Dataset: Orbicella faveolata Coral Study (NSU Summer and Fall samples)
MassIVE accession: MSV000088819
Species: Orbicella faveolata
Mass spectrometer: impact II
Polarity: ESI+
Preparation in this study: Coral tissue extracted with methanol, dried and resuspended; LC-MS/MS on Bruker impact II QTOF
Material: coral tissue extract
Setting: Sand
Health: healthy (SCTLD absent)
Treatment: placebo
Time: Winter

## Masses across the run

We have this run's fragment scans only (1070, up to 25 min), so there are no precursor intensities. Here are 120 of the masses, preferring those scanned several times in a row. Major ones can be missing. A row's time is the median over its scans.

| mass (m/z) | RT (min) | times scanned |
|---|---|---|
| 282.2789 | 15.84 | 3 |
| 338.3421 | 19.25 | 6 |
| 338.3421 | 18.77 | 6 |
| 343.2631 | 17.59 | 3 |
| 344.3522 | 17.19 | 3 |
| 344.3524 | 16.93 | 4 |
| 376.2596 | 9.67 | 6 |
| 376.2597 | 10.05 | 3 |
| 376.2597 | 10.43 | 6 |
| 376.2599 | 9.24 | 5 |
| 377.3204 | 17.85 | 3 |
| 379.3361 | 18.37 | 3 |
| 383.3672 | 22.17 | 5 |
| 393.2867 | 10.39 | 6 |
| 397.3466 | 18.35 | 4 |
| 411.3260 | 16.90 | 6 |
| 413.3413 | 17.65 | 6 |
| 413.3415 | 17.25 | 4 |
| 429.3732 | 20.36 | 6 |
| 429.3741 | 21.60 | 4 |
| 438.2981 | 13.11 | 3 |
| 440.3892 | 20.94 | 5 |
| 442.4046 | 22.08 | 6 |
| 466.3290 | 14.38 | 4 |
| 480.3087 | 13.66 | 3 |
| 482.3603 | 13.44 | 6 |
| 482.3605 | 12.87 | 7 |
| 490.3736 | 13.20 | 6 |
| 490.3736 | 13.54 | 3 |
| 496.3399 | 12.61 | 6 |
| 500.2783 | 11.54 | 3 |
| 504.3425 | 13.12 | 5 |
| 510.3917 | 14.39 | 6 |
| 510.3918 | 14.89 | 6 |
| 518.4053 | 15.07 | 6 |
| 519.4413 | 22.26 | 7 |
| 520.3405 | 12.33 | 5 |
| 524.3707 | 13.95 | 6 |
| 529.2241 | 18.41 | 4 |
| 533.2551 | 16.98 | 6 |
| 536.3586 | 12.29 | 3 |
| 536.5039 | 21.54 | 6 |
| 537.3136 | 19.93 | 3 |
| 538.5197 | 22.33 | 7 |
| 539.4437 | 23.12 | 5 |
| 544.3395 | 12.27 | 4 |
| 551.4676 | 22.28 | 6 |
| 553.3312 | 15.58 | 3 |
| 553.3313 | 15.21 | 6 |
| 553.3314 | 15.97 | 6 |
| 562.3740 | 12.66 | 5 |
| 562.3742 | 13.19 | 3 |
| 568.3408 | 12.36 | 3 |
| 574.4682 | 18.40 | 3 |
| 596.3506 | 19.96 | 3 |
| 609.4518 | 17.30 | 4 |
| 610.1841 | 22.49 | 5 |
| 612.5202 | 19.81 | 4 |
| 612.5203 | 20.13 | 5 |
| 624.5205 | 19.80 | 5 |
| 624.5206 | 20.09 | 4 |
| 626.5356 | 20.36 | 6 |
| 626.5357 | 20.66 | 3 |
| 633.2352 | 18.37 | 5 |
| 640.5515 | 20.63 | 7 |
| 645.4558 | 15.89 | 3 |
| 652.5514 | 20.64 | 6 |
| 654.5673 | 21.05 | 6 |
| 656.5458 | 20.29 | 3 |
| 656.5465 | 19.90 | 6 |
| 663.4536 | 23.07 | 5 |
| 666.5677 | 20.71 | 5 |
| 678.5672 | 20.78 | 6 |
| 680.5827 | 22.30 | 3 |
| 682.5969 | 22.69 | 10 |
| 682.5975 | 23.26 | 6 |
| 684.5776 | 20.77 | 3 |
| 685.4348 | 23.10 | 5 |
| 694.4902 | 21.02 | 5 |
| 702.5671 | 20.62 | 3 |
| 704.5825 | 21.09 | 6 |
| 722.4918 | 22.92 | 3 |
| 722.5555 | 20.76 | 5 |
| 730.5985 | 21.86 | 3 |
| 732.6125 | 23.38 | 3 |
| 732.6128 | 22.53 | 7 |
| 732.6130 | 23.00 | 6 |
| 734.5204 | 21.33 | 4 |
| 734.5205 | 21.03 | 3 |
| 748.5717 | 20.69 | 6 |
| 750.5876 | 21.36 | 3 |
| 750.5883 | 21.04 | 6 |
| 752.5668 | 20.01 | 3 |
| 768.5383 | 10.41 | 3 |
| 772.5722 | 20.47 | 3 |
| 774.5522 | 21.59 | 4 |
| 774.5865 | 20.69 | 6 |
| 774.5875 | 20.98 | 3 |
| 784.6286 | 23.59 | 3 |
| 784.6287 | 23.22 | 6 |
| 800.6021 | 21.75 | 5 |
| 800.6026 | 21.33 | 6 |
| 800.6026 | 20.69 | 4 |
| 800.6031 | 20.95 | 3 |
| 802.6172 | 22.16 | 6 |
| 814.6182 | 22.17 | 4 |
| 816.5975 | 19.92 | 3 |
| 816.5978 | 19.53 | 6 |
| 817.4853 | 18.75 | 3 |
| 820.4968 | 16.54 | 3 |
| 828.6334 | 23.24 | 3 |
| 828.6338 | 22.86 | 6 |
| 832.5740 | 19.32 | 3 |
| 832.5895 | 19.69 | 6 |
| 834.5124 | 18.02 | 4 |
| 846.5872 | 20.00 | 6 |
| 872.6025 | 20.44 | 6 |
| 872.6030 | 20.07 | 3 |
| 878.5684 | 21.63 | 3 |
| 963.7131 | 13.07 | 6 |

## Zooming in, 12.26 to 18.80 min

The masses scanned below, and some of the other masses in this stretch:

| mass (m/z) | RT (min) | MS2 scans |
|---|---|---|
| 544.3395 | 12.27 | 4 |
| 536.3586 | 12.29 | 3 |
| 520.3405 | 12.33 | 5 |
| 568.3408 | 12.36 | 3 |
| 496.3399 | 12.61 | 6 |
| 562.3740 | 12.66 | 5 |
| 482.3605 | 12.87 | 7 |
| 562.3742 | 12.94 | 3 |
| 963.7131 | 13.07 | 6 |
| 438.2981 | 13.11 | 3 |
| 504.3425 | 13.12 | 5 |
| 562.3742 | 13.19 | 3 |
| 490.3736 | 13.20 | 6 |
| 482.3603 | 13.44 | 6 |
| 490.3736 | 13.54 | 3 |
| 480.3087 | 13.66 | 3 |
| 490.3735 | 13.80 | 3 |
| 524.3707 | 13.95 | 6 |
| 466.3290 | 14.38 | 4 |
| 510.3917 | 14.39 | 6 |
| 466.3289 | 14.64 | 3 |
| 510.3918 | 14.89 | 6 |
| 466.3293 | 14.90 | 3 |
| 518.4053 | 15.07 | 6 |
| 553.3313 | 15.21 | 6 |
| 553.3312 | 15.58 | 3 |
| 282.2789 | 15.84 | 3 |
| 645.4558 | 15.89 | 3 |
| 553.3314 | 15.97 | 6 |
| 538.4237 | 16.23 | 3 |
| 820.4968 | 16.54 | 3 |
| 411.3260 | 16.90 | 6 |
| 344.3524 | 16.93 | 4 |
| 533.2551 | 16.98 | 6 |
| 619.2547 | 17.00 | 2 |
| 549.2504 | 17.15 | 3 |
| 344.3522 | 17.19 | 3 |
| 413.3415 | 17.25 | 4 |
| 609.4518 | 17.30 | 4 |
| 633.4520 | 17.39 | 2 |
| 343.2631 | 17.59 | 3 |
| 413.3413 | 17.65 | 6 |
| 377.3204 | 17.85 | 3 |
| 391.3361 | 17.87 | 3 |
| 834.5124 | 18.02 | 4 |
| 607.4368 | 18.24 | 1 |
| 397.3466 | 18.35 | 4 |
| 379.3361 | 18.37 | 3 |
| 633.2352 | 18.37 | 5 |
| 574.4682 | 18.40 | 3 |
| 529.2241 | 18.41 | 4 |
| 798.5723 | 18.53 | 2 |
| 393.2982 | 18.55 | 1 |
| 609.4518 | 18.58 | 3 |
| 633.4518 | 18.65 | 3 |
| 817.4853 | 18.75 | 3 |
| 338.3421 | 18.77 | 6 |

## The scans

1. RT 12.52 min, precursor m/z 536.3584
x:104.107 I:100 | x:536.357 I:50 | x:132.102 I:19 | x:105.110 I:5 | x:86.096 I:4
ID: [M+H]+ of C30H49NO7; probably LDGCC 20:5, CCC=CCC=CCC=CCC=CCC=CCCCC(=O)OCC(O)COC(OCC[N+](C)(C)C)C(=O)[O-] or a near isomer. A better scan would help confirm this.
Fragment ions:
- 86.096 C5H12N+
- 104.107 C5H14NO+
- 132.102 C6H14NO2+
- 536.357 C30H50NO7+ precursor

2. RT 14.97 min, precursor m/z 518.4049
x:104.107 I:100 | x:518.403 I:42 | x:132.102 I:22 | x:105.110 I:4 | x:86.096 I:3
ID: [M+H]+ of C28H55NO7; a weak lead is LDGCC 18:0, CCCCCCCCCCCCCCCCCC(=O)OCC(O)COC(OCC[N+](C)(C)C)C(=O)[O-] or something close to it.
Fragment ions:
- 104.107 C5H14NO+
- 132.102 C6H14NO2+
- 518.403 C28H56NO7+ precursor

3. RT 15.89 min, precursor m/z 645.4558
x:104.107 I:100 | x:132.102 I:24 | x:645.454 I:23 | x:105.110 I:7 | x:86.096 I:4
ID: By mass alone: 132.102 C6H14NO2+, 104.107 C5H14NO+. Possible markers: 104.107 (choline). Formula: undetermined. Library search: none.

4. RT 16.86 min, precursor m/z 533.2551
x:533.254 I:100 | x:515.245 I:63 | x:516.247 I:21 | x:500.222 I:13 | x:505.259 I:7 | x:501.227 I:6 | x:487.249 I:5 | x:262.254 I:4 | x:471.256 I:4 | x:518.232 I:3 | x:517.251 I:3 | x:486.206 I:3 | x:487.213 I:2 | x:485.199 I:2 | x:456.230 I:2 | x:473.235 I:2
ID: Likely formula C33H32N4O3 ([M+H]+, ion C33H33N4O3+).
Fragment ions:
- 487.249 C32H31N4O+
- 500.222 C32H28N4O2+•
- 505.259 C32H33N4O2+
- 515.245 C33H31N4O2+
- 533.254 C33H33N4O3+ precursor

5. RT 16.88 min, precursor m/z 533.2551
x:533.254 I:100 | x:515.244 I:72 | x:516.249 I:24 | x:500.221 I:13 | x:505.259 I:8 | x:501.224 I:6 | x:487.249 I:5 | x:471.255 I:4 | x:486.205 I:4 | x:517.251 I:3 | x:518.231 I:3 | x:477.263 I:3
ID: Likely formula C33H32N4O3 ([M+H]+, ion C33H33N4O3+).
Fragment ions:
- 471.255 C32H31N4+
- 487.249 C32H31N4O+
- 500.221 C32H28N4O2+•
- 505.259 C32H33N4O2+
- 515.244 C33H31N4O2+
- 533.254 C33H33N4O3+ precursor

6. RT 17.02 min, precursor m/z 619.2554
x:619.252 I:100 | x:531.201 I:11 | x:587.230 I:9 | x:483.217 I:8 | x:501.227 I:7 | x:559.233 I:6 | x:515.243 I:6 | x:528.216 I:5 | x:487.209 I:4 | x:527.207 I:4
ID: Ion formula probably C36H35N4O6+. Class: Tetrapyrroles and derivatives.
Fragment ions:
- 487.209 C28H29N3O5+•
- 527.207 C33H27N4O3+
- 528.216 C35H30NO4+
- 531.201 C32H27N4O4+
- 559.233 C34H31N4O4+
- 587.230 C35H31N4O5+
- 619.252 C36H35N4O6+ precursor
Candidates for C36H34N4O6 [M+H]+, with the chance of each:
- C=CC1=C(C)C2=NC1=CC1=NC(=CC3=NC4=C(C5=NC(=C2)C(C)=C5CCC(=O)OC)C(O)(C(=O)OC)C(=O)C4=C3C)C(CC)=C1C (in silico): 0.10
- not listed: 0.90

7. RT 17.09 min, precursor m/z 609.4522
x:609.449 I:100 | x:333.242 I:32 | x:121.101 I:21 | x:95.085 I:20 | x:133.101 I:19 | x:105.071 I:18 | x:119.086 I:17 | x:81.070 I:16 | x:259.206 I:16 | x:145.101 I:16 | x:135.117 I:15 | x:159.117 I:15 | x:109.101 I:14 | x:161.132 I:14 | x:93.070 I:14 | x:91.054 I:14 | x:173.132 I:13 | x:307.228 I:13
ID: Ion formula probably C39H61O5+.
Fragment ions:
- 81.070 C6H9+
- 91.054 C7H7+
- 93.070 C7H9+
- 95.085 C7H11+
- 105.071 C8H9+
- 109.101 C8H13+
- 119.086 C9H11+
- 121.101 C9H13+
- 133.101 C10H13+
- 135.117 C10H15+
- 145.101 C11H13+
- 159.117 C12H15+
- 161.132 C12H17+
- 173.132 C13H17+
- 259.206 C18H27O+
- 307.228 C19H31O3+
- 333.242 C21H33O3+
- 609.449 C39H61O5+ precursor

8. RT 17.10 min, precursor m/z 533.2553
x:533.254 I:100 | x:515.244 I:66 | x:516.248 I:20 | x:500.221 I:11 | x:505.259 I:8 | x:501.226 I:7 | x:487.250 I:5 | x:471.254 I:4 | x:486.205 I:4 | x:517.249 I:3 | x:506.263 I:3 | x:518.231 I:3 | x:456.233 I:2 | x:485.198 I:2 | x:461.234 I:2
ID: Likely formula C33H32N4O3 ([M+H]+, ion C33H33N4O3+). Class: Tetrapyrroles and derivatives.
Fragment ions:
- 471.254 C32H31N4+
- 487.250 C32H31N4O+
- 500.221 C32H28N4O2+•
- 505.259 C32H33N4O2+
- 515.244 C33H31N4O2+
- 533.254 C33H33N4O3+ precursor

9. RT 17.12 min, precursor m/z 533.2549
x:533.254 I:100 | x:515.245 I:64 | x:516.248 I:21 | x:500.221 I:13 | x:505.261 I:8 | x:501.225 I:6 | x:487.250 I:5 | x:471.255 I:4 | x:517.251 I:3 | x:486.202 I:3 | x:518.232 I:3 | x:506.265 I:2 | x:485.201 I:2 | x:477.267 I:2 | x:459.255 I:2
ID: Likely formula C33H32N4O3 ([M+H]+, ion C33H33N4O3+).
Fragment ions:
- 471.255 C32H31N4+
- 487.250 C32H31N4O+
- 500.221 C32H28N4O2+•
- 505.261 C32H33N4O2+
- 515.245 C33H31N4O2+
- 533.254 C33H33N4O3+ precursor

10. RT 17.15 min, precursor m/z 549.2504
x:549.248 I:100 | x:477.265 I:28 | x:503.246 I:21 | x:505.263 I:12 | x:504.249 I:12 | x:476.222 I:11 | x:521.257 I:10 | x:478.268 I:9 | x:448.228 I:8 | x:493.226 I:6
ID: [M+H]+ of C33H32N4O4; a weak lead is C=Cc1c(C)c2cc3nc4c5c6nc(cc7[nH]c(cc1[nH]2)c(C)c7CC)C(C)=C6C(=O)OC5(O)C(=O)CCC4C3C or something close to it.

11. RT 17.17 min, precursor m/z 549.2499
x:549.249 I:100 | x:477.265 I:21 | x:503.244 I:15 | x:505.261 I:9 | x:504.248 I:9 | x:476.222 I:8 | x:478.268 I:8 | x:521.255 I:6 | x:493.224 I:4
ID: [M+H]+ of C33H32N4O4; a weak lead is C=Cc1c(C)c2cc3nc4c5c6nc(cc7[nH]c(cc1[nH]2)c(C)c7CC)C(C)=C6C(=O)OC5(O)C(=O)CCC4C3C or something close to it.
Fragment ions:
- 476.222 C32H30NO3+
- 477.265 C31H33N4O+
- 493.224 C30H29N4O3+
- 503.244 C32H31N4O2+
- 505.261 C32H33N4O2+
- 521.255 C32H33N4O3+
- 549.249 C33H33N4O4+ precursor
Candidates for C33H32N4O4 [M+H]+, with the chance of each:
- C=Cc1c(C)c2cc3nc4c5c6nc(cc7[nH]c(cc1[nH]2)c(C)c7CC)C(C)=C6C(=O)OC5(O)C(=O)CCC4C3C: 0.35
- C=CC1=C(C)c2cc3[nH]c(c4c5[nH]c(cc6nc(cc1n2)C(C)=C6CC)c(C)c5C(=O)OC4=O)C(CCC=O)C3C (in silico): 0.04
- not listed: 0.61

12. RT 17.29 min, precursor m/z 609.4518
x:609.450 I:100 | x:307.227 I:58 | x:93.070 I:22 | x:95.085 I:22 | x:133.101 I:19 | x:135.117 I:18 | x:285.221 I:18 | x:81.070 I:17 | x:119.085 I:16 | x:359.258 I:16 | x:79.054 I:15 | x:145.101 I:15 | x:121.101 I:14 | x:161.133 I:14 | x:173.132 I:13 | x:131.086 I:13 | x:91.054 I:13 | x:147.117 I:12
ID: Ion formula probably C39H61O5+.
Fragment ions:
- 79.054 C6H7+
- 81.070 C6H9+
- 91.054 C7H7+
- 93.070 C7H9+
- 95.085 C7H11+
- 119.085 C9H11+
- 121.101 C9H13+
- 131.086 C10H11+
- 133.101 C10H13+
- 135.117 C10H15+
- 145.101 C11H13+
- 147.117 C11H15+
- 161.133 C12H17+
- 173.132 C13H17+
- 285.221 C20H29O+
- 307.227 C19H31O3+
- 359.258 C23H35O3+
- 609.450 C39H61O5+ precursor

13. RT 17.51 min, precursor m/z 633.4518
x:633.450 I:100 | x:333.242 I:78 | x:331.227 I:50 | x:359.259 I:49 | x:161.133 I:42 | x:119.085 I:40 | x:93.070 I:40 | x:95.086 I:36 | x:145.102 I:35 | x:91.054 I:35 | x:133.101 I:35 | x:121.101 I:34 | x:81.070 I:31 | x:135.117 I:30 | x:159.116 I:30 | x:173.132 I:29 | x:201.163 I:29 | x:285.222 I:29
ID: Ion formula probably C41H61O5+.
Fragment ions:
- 81.070 C6H9+
- 91.054 C7H7+
- 93.070 C7H9+
- 95.086 C7H11+
- 119.085 C9H11+
- 121.101 C9H13+
- 133.101 C10H13+
- 135.117 C10H15+
- 145.102 C11H13+
- 159.116 C12H15+
- 161.133 C12H17+
- 173.132 C13H17+
- 201.163 C15H21+
- 285.222 C20H29O+
- 331.227 C21H31O3+
- 333.242 C21H33O3+
- 359.259 C23H35O3+
- 633.450 C41H61O5+ precursor

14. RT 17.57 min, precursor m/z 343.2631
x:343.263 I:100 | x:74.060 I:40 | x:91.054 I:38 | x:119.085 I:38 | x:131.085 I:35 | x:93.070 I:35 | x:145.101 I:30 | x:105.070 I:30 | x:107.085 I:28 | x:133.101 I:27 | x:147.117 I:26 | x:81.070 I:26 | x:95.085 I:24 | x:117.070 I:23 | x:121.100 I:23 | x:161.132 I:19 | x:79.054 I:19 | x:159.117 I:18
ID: The ion is C23H35O2+.
Fragment ions:
- 79.054 C6H7+
- 81.070 C6H9+
- 91.054 C7H7+
- 93.070 C7H9+
- 95.085 C7H11+
- 105.070 C8H9+
- 107.085 C8H11+
- 117.070 C9H9+
- 119.085 C9H11+
- 121.100 C9H13+
- 131.085 C10H11+
- 133.101 C10H13+
- 145.101 C11H13+
- 147.117 C11H15+
- 159.117 C12H15+
- 161.132 C12H17+
- 343.263 C23H35O2+ precursor

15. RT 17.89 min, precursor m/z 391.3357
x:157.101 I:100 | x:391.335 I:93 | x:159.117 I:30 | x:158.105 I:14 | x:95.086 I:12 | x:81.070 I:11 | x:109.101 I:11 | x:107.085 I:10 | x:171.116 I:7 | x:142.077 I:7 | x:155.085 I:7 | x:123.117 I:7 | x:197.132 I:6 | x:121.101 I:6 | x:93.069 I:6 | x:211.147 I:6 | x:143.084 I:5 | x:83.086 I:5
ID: Ion formula probably C29H43+. This ion alone may not settle the call.
Fragment ions:
- 81.070 C6H9+
- 83.086 C6H11+
- 93.069 C7H9+
- 95.086 C7H11+
- 107.085 C8H11+
- 109.101 C8H13+
- 121.101 C9H13+
- 123.117 C9H15+
- 155.085 C12H11+
- 157.101 C12H13+
- 159.117 C12H15+
- 171.116 C13H15+
- 197.132 C15H17+
- 391.335 C29H43+ precursor

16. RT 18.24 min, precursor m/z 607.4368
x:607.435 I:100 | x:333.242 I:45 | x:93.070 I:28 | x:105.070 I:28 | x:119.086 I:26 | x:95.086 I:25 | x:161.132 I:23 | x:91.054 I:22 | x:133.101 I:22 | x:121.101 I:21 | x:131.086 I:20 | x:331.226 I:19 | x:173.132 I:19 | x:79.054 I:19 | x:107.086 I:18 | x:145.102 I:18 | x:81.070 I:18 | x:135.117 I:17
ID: Ion formula probably C39H59O5+.
Fragment ions:
- 79.054 C6H7+
- 81.070 C6H9+
- 91.054 C7H7+
- 93.070 C7H9+
- 95.086 C7H11+
- 105.070 C8H9+
- 107.086 C8H11+
- 119.086 C9H11+
- 121.101 C9H13+
- 131.086 C10H11+
- 133.101 C10H13+
- 135.117 C10H15+
- 145.102 C11H13+
- 161.132 C12H17+
- 173.132 C13H17+
- 331.226 C21H31O3+
- 333.242 C21H33O3+
- 607.435 C39H59O5+ precursor

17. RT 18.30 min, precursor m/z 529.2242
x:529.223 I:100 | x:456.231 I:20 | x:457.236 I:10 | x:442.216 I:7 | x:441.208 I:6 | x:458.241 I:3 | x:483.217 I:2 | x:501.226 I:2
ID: [M+H]+ of C33H28N4O3; a weak lead is Cc1cc(C)c(-c2c3nc(cc4nc(cc5[nH]c(c6c7[nH]c2cc7C(=O)OC6=O)CC5(C)C)C=C4)C=C3)c(C)c1 or something close to it.
Fragment ions:
- 441.208 C30H25N4+
- 442.216 C32H28NO+
- 456.231 C31H28N4+•
- 483.217 C32H27N4O+
- 529.223 C33H29N4O3+ precursor
Candidates for C33H28N4O3 [M+H]+, with the chance of each:
- Cc1cc(C)c(-c2c3nc(cc4nc(cc5[nH]c(c6c7[nH]c2cc7C(=O)OC6=O)CC5(C)C)C=C4)C=C3)c(C)c1: 0.30
- C=CC1=C(C)C2=NC1=CC1=NC(=CC3=NC4=C(C(=O)OC(=O)C4=C3C)C3=NC(=C2)C(C)=C3C=CC)C(CC)=C1C (in silico): 0.03
- not listed: 0.67

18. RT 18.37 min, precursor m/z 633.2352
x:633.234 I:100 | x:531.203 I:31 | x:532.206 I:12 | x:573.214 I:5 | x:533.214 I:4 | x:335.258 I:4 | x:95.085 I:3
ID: Neutral losses: C2H4O2 to 573.214. By mass alone: 95.085 C7H11+. Formula candidates: C31H38N4NaO7S+ 0.14. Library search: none.

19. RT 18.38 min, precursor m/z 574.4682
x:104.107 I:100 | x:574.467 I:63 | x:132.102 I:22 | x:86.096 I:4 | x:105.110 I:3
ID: [M+H]+ of C32H63NO7; a weak lead is CCCCCCCCCCCCCCCCCCCCCC(=O)OCC(O)COC(OCC[N+](C)(C)C)C(=O)[O-] or something close to it. Class: Organonitrogen compounds.
Fragment ions:
- 104.107 C5H14NO+
- 132.102 C6H14NO2+
- 574.467 C32H64NO7+ precursor
Candidates for C32H63NO7 [M+H]+, with the chance of each:
- CCCCCCCCCCCCCCCCCCCCCC(=O)OCC(O)COC(OCC[N+](C)(C)C)C(=O)[O-]: 0.33
- not listed: 0.67

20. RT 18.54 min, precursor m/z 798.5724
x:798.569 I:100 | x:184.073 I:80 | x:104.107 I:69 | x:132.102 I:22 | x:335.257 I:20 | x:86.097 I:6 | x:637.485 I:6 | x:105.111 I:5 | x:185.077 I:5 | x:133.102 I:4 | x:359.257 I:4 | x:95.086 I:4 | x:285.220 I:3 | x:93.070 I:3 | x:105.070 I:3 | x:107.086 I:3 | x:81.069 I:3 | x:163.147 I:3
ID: By mass alone: 132.102 C6H14NO2+, 104.107 C5H14NO+, 86.097 C5H12N+. Possible markers: 104.107 (choline). Formula: undetermined. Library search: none.

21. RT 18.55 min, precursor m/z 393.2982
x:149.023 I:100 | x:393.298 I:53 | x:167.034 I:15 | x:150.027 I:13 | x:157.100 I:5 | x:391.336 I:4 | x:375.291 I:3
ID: Likely formula C22H42O4 ([M+Na]+, ion C22H42NaO4+).

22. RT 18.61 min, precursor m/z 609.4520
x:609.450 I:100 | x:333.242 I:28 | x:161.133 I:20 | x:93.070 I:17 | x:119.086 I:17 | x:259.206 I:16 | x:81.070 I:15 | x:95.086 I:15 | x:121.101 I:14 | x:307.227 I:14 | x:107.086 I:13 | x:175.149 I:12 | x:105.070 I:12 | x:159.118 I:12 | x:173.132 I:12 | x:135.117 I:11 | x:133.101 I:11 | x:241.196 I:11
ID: Ion formula probably C39H61O5+.
Fragment ions:
- 81.070 C6H9+
- 93.070 C7H9+
- 95.086 C7H11+
- 105.070 C8H9+
- 107.086 C8H11+
- 119.086 C9H11+
- 121.101 C9H13+
- 133.101 C10H13+
- 135.117 C10H15+
- 161.133 C12H17+
- 173.132 C13H17+
- 175.149 C13H19+
- 259.206 C18H27O+
- 307.227 C19H31O3+
- 333.242 C21H33O3+
- 609.450 C39H61O5+ precursor

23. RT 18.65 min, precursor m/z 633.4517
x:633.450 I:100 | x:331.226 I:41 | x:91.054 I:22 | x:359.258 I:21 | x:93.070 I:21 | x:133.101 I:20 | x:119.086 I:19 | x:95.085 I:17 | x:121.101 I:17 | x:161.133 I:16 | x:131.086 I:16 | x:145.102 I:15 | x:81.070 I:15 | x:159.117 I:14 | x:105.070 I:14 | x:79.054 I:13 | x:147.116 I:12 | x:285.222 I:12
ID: Ion formula probably C41H61O5+.
Fragment ions:
- 79.054 C6H7+
- 81.070 C6H9+
- 91.054 C7H7+
- 93.070 C7H9+
- 95.085 C7H11+
- 105.070 C8H9+
- 119.086 C9H11+
- 121.101 C9H13+
- 131.086 C10H11+
- 133.101 C10H13+
- 145.102 C11H13+
- 147.116 C11H15+
- 159.117 C12H15+
- 161.133 C12H17+
- 285.222 C20H29O+
- 331.226 C21H31O3+
- 359.258 C23H35O3+
- 633.450 C41H61O5+ precursor

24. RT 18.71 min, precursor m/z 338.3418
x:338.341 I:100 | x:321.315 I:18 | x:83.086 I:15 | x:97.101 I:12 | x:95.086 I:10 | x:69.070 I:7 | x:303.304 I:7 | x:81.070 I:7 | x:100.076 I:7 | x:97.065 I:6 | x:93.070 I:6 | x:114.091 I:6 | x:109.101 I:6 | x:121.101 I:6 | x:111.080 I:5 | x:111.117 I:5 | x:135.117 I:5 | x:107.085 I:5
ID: Likely formula C22H43NO ([M+H]+, ion C22H44NO+).
Fragment ions:
- 69.070 C5H9+
- 81.070 C6H9+
- 83.086 C6H11+
- 93.070 C7H9+
- 95.086 C7H11+
- 97.065 C6H9O+
- 97.101 C7H13+
- 100.076 C5H10NO+
- 107.085 C8H11+
- 109.101 C8H13+
- 111.080 C7H11O+
- 111.117 C8H15+
- 114.091 C6H12NO+
- 121.101 C9H13+
- 135.117 C10H15+
- 303.304 C22H39+
- 321.315 C22H41O+
- 338.341 C22H44NO+ precursor

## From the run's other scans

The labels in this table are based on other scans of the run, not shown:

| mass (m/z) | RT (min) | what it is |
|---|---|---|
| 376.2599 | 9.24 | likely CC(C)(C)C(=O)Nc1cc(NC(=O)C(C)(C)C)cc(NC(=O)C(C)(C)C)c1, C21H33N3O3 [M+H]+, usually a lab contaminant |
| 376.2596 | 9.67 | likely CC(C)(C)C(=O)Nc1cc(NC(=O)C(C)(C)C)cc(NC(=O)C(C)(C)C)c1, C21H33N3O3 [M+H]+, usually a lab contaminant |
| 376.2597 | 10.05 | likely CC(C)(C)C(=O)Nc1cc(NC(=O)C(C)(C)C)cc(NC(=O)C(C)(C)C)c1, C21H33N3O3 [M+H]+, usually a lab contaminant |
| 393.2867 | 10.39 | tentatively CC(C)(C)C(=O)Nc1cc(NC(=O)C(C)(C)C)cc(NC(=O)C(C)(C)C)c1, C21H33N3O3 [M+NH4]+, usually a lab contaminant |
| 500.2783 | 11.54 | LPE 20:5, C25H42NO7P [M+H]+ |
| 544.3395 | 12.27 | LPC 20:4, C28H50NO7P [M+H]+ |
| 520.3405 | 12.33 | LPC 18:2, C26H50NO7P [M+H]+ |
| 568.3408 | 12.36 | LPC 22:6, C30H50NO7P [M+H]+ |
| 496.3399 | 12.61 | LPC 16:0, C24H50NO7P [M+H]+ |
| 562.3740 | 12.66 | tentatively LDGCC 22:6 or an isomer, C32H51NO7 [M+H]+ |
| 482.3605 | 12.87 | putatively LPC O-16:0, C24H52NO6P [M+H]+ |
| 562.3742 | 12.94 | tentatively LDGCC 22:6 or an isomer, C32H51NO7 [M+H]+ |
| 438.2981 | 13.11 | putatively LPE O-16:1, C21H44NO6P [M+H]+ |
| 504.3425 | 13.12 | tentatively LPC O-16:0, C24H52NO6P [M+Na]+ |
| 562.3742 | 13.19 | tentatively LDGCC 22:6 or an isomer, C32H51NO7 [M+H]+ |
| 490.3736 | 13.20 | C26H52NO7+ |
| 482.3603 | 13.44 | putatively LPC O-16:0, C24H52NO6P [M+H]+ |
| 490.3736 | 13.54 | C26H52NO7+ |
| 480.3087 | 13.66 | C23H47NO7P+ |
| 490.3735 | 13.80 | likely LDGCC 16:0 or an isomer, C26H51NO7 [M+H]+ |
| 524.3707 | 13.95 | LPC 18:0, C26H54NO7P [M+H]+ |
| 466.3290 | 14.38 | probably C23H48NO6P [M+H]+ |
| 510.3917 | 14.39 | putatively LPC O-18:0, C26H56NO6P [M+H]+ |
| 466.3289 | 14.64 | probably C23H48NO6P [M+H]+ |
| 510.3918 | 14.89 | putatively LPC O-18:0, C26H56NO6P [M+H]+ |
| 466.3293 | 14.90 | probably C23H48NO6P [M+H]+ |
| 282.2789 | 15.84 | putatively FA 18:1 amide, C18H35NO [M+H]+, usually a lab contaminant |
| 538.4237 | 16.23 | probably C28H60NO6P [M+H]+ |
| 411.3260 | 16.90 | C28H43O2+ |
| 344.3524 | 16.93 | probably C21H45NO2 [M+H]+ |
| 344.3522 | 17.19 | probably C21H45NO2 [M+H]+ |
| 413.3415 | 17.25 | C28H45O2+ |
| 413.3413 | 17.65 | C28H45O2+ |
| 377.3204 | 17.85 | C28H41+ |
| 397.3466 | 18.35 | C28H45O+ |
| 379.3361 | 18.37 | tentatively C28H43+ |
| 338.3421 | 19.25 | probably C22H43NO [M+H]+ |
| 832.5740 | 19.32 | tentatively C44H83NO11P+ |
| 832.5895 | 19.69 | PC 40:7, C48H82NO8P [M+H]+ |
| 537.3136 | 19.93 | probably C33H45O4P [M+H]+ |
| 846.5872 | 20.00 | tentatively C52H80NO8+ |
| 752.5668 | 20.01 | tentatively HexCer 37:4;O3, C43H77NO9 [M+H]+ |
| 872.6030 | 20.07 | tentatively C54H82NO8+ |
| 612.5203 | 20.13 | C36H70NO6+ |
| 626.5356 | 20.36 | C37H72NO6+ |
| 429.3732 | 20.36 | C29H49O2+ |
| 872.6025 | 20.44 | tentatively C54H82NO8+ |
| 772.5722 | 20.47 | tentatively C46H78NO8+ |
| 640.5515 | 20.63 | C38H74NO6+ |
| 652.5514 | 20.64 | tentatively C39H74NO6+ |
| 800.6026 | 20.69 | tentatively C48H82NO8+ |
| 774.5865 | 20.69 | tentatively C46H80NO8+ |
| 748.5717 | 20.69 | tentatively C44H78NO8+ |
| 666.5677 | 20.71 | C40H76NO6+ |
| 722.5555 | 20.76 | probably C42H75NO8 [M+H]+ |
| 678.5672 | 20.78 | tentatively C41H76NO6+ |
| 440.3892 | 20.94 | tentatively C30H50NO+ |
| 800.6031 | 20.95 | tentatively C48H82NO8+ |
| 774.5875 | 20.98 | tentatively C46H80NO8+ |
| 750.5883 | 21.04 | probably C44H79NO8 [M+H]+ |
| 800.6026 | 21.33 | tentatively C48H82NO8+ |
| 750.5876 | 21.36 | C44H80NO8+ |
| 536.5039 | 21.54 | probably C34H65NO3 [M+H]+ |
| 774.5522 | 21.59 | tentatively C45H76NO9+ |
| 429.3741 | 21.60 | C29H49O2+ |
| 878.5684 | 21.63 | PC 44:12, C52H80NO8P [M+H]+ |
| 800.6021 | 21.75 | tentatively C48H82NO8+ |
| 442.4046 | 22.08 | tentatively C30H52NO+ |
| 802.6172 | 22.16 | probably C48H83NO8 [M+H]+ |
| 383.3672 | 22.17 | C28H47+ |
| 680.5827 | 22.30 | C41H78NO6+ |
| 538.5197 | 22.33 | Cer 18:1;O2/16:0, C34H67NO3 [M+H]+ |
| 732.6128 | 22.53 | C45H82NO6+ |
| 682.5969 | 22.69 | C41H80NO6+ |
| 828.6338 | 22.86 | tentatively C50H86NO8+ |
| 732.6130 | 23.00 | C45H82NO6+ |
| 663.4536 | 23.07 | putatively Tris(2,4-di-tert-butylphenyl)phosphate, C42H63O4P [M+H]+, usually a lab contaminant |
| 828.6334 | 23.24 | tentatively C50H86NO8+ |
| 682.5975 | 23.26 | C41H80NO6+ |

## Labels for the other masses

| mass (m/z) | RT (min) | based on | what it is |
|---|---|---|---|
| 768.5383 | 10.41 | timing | probably [2M+NH4]+ of the molecule that gives 393.2867 (C21H33N3O3), usually a lab contaminant |
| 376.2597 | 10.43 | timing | probably [M+H]+ of the molecule that gives 393.2867 (C21H33N3O3), usually a lab contaminant |
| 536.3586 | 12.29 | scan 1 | likely LDGCC 20:5 or an isomer, C30H49NO7 [M+H]+ |
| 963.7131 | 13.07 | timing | probably [2M+H]+ of the molecule that gives 504.3425 (tentatively LPC O-16:0) |
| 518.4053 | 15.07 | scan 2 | tentatively LDGCC 18:0 or an isomer, C28H55NO7 [M+H]+ |
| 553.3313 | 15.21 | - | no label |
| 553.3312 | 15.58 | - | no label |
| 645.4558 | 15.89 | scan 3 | no label |
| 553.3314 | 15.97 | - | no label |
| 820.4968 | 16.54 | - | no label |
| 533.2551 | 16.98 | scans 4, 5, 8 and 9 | probably C33H32N4O3 [M+H]+ |
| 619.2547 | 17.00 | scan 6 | tentatively C36H35N4O6+ |
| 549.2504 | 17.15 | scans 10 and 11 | tentatively C=Cc1c(C)c2cc3nc4c5c6nc(cc7[nH]c(cc1[nH]2)c(C)c7CC)C(C)=C6C(=O)OC5(O)C(=O)CCC4C3C or an isomer, C33H32N4O4 [M+H]+ |
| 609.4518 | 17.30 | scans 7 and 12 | tentatively C39H61O5+ |
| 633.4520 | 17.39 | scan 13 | tentatively C41H61O5+ |
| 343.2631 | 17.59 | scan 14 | C23H35O2+ |
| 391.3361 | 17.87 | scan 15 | tentatively C29H43+ |
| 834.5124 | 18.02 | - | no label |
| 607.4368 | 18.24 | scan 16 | tentatively C39H59O5+ |
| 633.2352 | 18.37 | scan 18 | no label |
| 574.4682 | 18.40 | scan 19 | tentatively CCCCCCCCCCCCCCCCCCCCCC(=O)OCC(O)COC(OCC[N+](C)(C)C)C(=O)[O-] or an isomer, C32H63NO7 [M+H]+ |
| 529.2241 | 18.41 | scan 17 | tentatively Cc1cc(C)c(-c2c3nc(cc4nc(cc5[nH]c(c6c7[nH]c2cc7C(=O)OC6=O)CC5(C)C)C=C4)C=C3)c(C)c1 or an isomer, C33H28N4O3 [M+H]+ |
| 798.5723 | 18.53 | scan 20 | no label |
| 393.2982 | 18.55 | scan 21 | probably C22H42O4 [M+Na]+ |
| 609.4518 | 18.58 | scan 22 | tentatively C39H61O5+ |
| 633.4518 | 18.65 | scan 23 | tentatively C41H61O5+ |
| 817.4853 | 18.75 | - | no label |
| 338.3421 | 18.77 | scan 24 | probably C22H43NO [M+H]+ |
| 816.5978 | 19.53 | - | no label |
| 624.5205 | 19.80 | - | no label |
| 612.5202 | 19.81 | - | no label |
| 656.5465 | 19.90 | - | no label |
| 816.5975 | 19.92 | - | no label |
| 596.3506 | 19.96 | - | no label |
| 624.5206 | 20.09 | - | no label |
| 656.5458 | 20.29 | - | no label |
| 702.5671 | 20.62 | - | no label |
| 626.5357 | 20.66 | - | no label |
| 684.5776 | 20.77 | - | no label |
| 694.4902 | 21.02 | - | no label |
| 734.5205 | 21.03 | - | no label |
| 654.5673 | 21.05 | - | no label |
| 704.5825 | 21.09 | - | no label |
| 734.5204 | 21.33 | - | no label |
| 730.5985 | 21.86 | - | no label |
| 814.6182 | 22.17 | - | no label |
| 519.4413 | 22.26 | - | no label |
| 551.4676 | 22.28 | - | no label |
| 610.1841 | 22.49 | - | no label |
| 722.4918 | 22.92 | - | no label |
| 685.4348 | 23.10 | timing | probably [M+Na]+ of the molecule that gives 663.4536 (putatively Tris(2,4-di-tert-butylphenyl)phosphate), usually a lab contaminant |
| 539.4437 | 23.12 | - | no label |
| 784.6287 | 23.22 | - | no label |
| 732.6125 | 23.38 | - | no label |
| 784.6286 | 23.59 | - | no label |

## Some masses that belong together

- At 10.39 min, 3 masses probably come from one molecule, tentatively CC(C)(C)C(=O)Nc1cc(NC(=O)C(C)(C)C)cc(NC(=O)C(C)(C)C)c1 (C21H33N3O3), usually a lab contaminant: 393.2867 [M+NH4]+, 376.2597 [M+H]+ and 768.5383 [2M+NH4]+.
- At 13.12 min, 2 masses probably come from one molecule, tentatively LPC O-16:0 (C24H52NO6P): 504.3425 [M+Na]+ and 963.7131 [2M+H]+.
- At 23.07 min, 2 masses probably come from one molecule, putatively Tris(2,4-di-tert-butylphenyl)phosphate (C42H63O4P), usually a lab contaminant: 663.4536 [M+H]+ and 685.4348 [M+Na]+.